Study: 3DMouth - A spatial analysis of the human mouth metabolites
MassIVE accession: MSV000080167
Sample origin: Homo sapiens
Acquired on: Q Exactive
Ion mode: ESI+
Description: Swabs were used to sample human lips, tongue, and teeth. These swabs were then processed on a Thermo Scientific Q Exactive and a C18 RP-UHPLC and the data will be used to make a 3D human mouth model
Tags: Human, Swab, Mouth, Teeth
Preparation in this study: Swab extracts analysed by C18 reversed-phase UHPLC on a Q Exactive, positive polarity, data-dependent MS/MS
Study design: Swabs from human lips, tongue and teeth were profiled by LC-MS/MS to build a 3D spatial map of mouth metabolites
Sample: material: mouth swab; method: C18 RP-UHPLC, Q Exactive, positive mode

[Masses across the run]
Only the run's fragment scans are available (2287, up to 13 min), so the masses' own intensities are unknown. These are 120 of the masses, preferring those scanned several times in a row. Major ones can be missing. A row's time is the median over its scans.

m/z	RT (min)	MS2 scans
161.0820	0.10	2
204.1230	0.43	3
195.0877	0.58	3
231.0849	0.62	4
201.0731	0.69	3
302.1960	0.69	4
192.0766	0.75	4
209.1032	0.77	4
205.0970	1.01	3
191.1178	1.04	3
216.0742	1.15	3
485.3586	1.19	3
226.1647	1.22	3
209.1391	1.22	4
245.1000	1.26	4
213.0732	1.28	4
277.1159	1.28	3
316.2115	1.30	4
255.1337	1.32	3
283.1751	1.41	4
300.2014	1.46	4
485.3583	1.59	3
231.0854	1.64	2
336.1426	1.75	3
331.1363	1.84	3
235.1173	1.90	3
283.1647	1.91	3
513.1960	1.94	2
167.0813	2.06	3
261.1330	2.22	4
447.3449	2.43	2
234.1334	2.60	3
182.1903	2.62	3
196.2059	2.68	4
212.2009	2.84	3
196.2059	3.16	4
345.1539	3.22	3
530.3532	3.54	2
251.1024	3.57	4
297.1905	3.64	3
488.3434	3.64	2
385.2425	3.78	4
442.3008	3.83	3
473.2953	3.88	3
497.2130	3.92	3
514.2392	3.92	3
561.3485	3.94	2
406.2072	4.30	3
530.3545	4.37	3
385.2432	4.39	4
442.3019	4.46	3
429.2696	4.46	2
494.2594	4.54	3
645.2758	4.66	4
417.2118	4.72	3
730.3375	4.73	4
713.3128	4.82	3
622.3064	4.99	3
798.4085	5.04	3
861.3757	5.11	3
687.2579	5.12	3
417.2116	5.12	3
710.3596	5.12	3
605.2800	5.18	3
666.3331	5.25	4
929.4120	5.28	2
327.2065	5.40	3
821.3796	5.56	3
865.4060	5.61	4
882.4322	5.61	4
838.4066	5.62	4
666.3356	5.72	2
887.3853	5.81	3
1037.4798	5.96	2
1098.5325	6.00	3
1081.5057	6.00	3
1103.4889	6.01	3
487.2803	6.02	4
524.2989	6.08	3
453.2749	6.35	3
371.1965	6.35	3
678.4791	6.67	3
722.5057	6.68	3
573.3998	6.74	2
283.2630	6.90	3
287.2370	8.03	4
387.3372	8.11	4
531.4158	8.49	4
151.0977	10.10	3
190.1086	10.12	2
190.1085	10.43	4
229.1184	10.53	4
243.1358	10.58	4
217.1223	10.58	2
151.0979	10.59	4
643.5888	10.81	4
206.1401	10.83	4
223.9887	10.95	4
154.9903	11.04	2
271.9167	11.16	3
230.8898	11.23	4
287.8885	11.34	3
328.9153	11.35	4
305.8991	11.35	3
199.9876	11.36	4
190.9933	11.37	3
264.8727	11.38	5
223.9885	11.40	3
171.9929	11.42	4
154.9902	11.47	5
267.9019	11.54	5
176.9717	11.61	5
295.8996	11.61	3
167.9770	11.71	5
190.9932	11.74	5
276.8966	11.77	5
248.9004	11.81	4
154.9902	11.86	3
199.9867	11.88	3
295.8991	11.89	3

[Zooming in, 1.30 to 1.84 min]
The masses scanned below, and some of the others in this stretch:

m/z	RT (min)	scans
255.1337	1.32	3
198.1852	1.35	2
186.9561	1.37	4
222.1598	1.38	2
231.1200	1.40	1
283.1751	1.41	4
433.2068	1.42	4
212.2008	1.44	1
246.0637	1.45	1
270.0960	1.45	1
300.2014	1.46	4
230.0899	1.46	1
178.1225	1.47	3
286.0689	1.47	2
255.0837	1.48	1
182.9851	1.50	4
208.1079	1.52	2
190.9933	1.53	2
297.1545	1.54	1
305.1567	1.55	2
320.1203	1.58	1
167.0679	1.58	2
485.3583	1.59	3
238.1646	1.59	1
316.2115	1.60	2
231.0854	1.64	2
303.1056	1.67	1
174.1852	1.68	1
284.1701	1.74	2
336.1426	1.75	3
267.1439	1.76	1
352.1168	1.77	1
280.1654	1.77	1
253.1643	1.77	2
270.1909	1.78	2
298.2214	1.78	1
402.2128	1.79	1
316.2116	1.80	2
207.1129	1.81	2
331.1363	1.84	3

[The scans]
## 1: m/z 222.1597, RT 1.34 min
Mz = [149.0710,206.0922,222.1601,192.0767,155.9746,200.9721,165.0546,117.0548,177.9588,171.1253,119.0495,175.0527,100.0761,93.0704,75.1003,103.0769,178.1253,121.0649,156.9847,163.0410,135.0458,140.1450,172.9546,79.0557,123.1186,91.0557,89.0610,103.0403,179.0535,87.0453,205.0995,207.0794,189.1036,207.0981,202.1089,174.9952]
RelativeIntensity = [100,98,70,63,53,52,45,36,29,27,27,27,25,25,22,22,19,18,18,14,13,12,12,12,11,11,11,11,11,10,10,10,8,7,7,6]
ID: C12H20N3O+; most likely C12H19N3O as [M+H]+. No structure assigned. Much of the strong signal is not assigned to this ion.

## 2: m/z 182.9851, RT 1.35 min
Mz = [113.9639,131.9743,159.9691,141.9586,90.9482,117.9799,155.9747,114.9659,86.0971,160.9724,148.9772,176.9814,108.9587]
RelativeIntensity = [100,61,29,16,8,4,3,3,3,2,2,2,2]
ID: Reads as inorganic or metal-containing ion.

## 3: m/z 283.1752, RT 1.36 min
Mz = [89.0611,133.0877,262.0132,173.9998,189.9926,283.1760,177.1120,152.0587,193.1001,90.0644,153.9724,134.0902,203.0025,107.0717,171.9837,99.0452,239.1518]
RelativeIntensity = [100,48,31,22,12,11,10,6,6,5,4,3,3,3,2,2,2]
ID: Composition C12H27O7+; not identified further. This scan alone may not settle the call.

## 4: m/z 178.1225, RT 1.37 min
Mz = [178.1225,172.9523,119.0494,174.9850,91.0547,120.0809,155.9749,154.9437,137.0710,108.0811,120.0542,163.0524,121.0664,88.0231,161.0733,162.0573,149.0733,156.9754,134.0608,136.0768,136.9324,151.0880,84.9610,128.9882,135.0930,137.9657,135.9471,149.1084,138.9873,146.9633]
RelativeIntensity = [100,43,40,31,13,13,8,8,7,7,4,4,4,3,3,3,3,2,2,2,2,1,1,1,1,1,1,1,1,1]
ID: Composition C11H16NO+; not identified further.

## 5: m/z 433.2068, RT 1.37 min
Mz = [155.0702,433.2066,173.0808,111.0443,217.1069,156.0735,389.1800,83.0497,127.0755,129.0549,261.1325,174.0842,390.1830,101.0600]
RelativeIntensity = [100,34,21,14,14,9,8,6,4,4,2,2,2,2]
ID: [M+H]+ of C20H32O10; best candidate, uncertain: 1,4,7,14,17,20-hexaoxacyclohexacosane-8,13,21,26-tetrone, O=C1CCCCC(=O)OCCOCCOC(=O)CCCCC(=O)OCCOCCO1. Class: Carboxylic acids and derivatives.
Candidates for C20H32O10 [M+H]+, with the chance of each: 1,4,7,14,17,20-hexaoxacyclohexacosane-8,13,21,26-tetrone, O=C1CCCCC(=O)OCCOCCOC(=O)CCCCC(=O)OCCOCCO1, p=0.67 | none of these, p=0.33
Peak formulas, by exact mass: 83.0497 C5H7O+ | 111.0443 C6H7O2+ | 127.0755 C7H11O2+ | 173.0808 C8H13O4+ | 217.1069 C10H17O5+ | 389.1800 C18H29O9+ (C2H4O lost) | 433.2066 precursor

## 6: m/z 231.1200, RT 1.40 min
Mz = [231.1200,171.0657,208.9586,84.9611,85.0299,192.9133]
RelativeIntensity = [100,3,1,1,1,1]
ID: Tentative composition C9H20NaO5+. This scan alone may not settle the call.

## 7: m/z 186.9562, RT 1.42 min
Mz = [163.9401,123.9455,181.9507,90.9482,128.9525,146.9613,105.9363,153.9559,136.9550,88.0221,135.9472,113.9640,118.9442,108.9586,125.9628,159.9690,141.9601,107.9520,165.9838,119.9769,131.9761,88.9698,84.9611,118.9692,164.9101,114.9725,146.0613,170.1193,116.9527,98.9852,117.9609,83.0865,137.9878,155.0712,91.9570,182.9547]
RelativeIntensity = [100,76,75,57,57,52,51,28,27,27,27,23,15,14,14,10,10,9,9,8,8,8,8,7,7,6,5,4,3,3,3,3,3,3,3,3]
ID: Reads as inorganic or metal-containing ion.

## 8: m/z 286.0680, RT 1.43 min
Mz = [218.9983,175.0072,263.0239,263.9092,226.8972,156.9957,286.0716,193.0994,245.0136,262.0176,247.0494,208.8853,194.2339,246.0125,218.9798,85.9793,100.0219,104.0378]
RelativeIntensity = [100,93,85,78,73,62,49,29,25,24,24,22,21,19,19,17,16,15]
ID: Reads as inorganic or metal-containing ion. This scan alone may not settle the call.

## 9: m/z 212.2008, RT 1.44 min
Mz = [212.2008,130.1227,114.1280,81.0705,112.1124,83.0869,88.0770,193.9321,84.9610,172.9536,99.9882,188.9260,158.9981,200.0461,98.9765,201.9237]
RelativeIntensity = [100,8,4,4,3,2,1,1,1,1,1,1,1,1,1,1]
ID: C13H26NO+; most likely C13H25NO as [M+H]+. No structure assigned. This scan alone may not settle the call.
Candidates for C13H25NO [M+H]+, with the chance of each: N-cyclohexyl-N,4-dimethylpentanamide, CC(C)CCC(=O)N(C)C1CCCCC1, p=0.10 | none of these, p=0.90
Peak formulas, by exact mass: 81.0705 C6H9+ | 112.1124 C7H14N+ | 114.1280 C7H16N+ (C6H10O lost) | 130.1227 C7H16NO+ (C6H10 lost) | 212.2008 precursor

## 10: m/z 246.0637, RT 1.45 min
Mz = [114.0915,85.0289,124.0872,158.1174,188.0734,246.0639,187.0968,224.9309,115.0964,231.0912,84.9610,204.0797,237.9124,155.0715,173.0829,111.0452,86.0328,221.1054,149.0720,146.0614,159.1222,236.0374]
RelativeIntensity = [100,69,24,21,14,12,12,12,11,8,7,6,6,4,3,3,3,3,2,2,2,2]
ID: Tentative composition C10H13KN3O2+. Another ion of the same compound would help confirm this.
Peak formulas, by exact mass: 85.0289 C4H5O2+ | 114.0915 C6H12NO+ | 124.0872 C6H10N3+ | 246.0639 precursor

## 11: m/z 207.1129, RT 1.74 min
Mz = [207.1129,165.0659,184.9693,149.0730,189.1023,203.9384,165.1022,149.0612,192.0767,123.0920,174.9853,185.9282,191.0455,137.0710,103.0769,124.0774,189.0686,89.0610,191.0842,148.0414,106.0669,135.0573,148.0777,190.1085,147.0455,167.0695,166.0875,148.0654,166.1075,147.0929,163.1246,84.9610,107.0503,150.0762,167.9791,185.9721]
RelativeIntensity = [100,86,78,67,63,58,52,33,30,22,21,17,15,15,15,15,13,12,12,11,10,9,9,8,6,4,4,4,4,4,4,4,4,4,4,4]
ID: Composition C11H15N2O2+; not identified further. This scan alone may not settle the call.

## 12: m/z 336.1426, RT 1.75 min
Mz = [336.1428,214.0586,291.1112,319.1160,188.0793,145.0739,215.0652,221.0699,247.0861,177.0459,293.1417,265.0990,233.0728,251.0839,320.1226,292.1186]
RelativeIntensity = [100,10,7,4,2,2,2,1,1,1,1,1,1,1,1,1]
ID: Tentative composition C16H19N5NaO2+. This scan alone may not settle the call.
Peak formulas, by exact mass: 145.0739 C7H10N2Na+ | 188.0793 C8H11N3NaO+ | 214.0586 C9H9N3NaO2+ | 221.0699 C12H10N2NaO+ | 233.0728 C15H9N2O+ | 292.1186 C14H15N5NaO+ (C2H4O lost) | 319.1160 C16H16N4NaO2+ (NH3 lost) | 336.1428 precursor

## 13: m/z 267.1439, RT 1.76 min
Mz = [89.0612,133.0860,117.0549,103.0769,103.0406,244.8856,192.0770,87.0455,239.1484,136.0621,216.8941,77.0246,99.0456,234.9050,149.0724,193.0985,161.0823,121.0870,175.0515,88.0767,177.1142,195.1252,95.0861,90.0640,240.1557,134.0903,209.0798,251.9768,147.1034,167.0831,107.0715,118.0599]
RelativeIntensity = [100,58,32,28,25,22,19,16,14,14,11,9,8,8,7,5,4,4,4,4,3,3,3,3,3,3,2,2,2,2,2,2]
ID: Tentative composition C11H23O7+. This scan alone may not settle the call.

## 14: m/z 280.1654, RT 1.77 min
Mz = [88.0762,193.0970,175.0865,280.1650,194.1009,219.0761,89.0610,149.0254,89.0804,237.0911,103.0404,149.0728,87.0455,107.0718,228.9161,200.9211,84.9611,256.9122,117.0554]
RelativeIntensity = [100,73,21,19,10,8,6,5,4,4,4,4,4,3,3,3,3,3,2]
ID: Tentative composition C14H22N3O3+.
Peak formulas, by exact mass: 88.0762 C4H10NO+ | 175.0865 C10H11N2O+ | 193.0970 C10H13N2O2+ (C4H9NO lost) | 280.1650 precursor

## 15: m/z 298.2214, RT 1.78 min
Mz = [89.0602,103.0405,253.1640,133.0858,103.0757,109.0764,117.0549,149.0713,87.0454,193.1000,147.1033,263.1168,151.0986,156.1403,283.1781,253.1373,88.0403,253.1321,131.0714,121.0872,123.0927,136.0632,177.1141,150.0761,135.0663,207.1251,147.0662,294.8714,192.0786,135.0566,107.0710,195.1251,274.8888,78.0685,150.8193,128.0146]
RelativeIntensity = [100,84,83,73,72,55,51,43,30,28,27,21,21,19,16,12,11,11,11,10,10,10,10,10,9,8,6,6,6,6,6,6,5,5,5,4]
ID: Tentative composition C13H32NO6+. This scan alone may not settle the call.

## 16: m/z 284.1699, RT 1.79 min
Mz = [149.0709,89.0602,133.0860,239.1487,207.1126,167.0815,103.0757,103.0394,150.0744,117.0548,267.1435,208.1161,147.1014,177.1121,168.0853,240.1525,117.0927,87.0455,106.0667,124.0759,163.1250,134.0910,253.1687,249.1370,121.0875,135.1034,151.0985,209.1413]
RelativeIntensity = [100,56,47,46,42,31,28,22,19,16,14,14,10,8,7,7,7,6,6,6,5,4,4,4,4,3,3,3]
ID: C11H26NO7+; most likely C11H22O7 as [M+NH4]+. No structure assigned.
Candidates for C11H22O7 [M+NH4]+, with the chance of each: O=COCCOCCOCCOCCOCCO (in silico), p=0.18 | none of these, p=0.82
Peak formulas, by exact mass: 89.0602 C4H9O2+ | 103.0394 C4H7O3+ | 103.0757 C5H11O2+ | 117.0548 C5H9O3+ | 133.0860 C6H13O3+ | 147.1014 C7H15O3+ | 177.1121 C8H17O4+ | 239.1487 C10H23O6+ (CH3NO lost) | 267.1435 C11H23O7+ (NH3 lost)

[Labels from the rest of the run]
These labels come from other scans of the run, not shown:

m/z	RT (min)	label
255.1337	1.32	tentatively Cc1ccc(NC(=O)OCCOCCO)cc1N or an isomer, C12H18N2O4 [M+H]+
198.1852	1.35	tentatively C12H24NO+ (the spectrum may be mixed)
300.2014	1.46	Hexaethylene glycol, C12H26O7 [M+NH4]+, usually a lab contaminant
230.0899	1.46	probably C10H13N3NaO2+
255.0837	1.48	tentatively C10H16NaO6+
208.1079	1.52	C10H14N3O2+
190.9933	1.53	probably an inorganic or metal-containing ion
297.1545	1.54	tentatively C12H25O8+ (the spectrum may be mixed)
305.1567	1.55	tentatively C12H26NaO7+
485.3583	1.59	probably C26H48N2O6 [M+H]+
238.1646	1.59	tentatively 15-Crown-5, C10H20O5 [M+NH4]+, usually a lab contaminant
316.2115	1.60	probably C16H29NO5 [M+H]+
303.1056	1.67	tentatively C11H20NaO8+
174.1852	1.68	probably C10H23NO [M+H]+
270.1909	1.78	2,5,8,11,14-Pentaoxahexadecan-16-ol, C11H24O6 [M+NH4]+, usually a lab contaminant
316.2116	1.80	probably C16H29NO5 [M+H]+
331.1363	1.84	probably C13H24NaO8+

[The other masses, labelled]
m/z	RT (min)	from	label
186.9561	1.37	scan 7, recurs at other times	probably an inorganic or metal-containing ion (perhaps background, or a peak's tail)
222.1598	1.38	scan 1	probably C12H19N3O [M+H]+ (the spectrum may be mixed)
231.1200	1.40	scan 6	tentatively C9H20NaO5+
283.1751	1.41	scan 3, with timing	probably [M+H]+ of the molecule that gives 300.2014 (Hexaethylene glycol), usually a lab contaminant
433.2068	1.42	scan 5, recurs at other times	tentatively 1,4,7,14,17,20-hexaoxacyclohexacosane-8,13,21,26-tetrone, C20H32O10 [M+H]+, usually a lab contaminant (perhaps background, or a peak's tail)
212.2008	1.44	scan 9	probably C13H25NO [M+H]+
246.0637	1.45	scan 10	tentatively C10H13KN3O2+
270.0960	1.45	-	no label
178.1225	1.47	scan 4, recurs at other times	probably C11H16NO+ (perhaps background, or a peak's tail)
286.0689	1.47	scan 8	probably an inorganic or metal-containing ion
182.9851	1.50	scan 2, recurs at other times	probably an inorganic or metal-containing ion (perhaps background, or a peak's tail)
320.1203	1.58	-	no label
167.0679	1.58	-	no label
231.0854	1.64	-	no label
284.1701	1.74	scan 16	probably C11H22O7 [M+NH4]+
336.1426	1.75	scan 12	tentatively C16H19N5NaO2+
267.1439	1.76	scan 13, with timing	probably [M+H]+ of the molecule that gives 284.1701 (C11H22O7)
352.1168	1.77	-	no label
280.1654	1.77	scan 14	tentatively C14H22N3O3+
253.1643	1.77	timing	probably [M+H]+ of the molecule that gives 270.1909 (2,5,8,11,14-Pentaoxahexadecan-16-ol), usually a lab contaminant
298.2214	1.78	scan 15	tentatively C13H32NO6+
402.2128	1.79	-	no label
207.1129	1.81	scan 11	probably C11H15N2O2+

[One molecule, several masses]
- At 1.46 min, 2 masses probably come from one molecule, Hexaethylene glycol (C12H26O7), usually a lab contaminant: 300.2014 [M+NH4]+ and 283.1751 [M+H]+.
- At 1.74 min, 2 masses probably come from one molecule, C11H22O7: 284.1701 [M+NH4]+ and 267.1439 [M+H]+.
- At 1.78 min, 2 masses probably come from one molecule, 2,5,8,11,14-Pentaoxahexadecan-16-ol (C11H24O6), usually a lab contaminant: 270.1909 [M+NH4]+ and 253.1643 [M+H]+.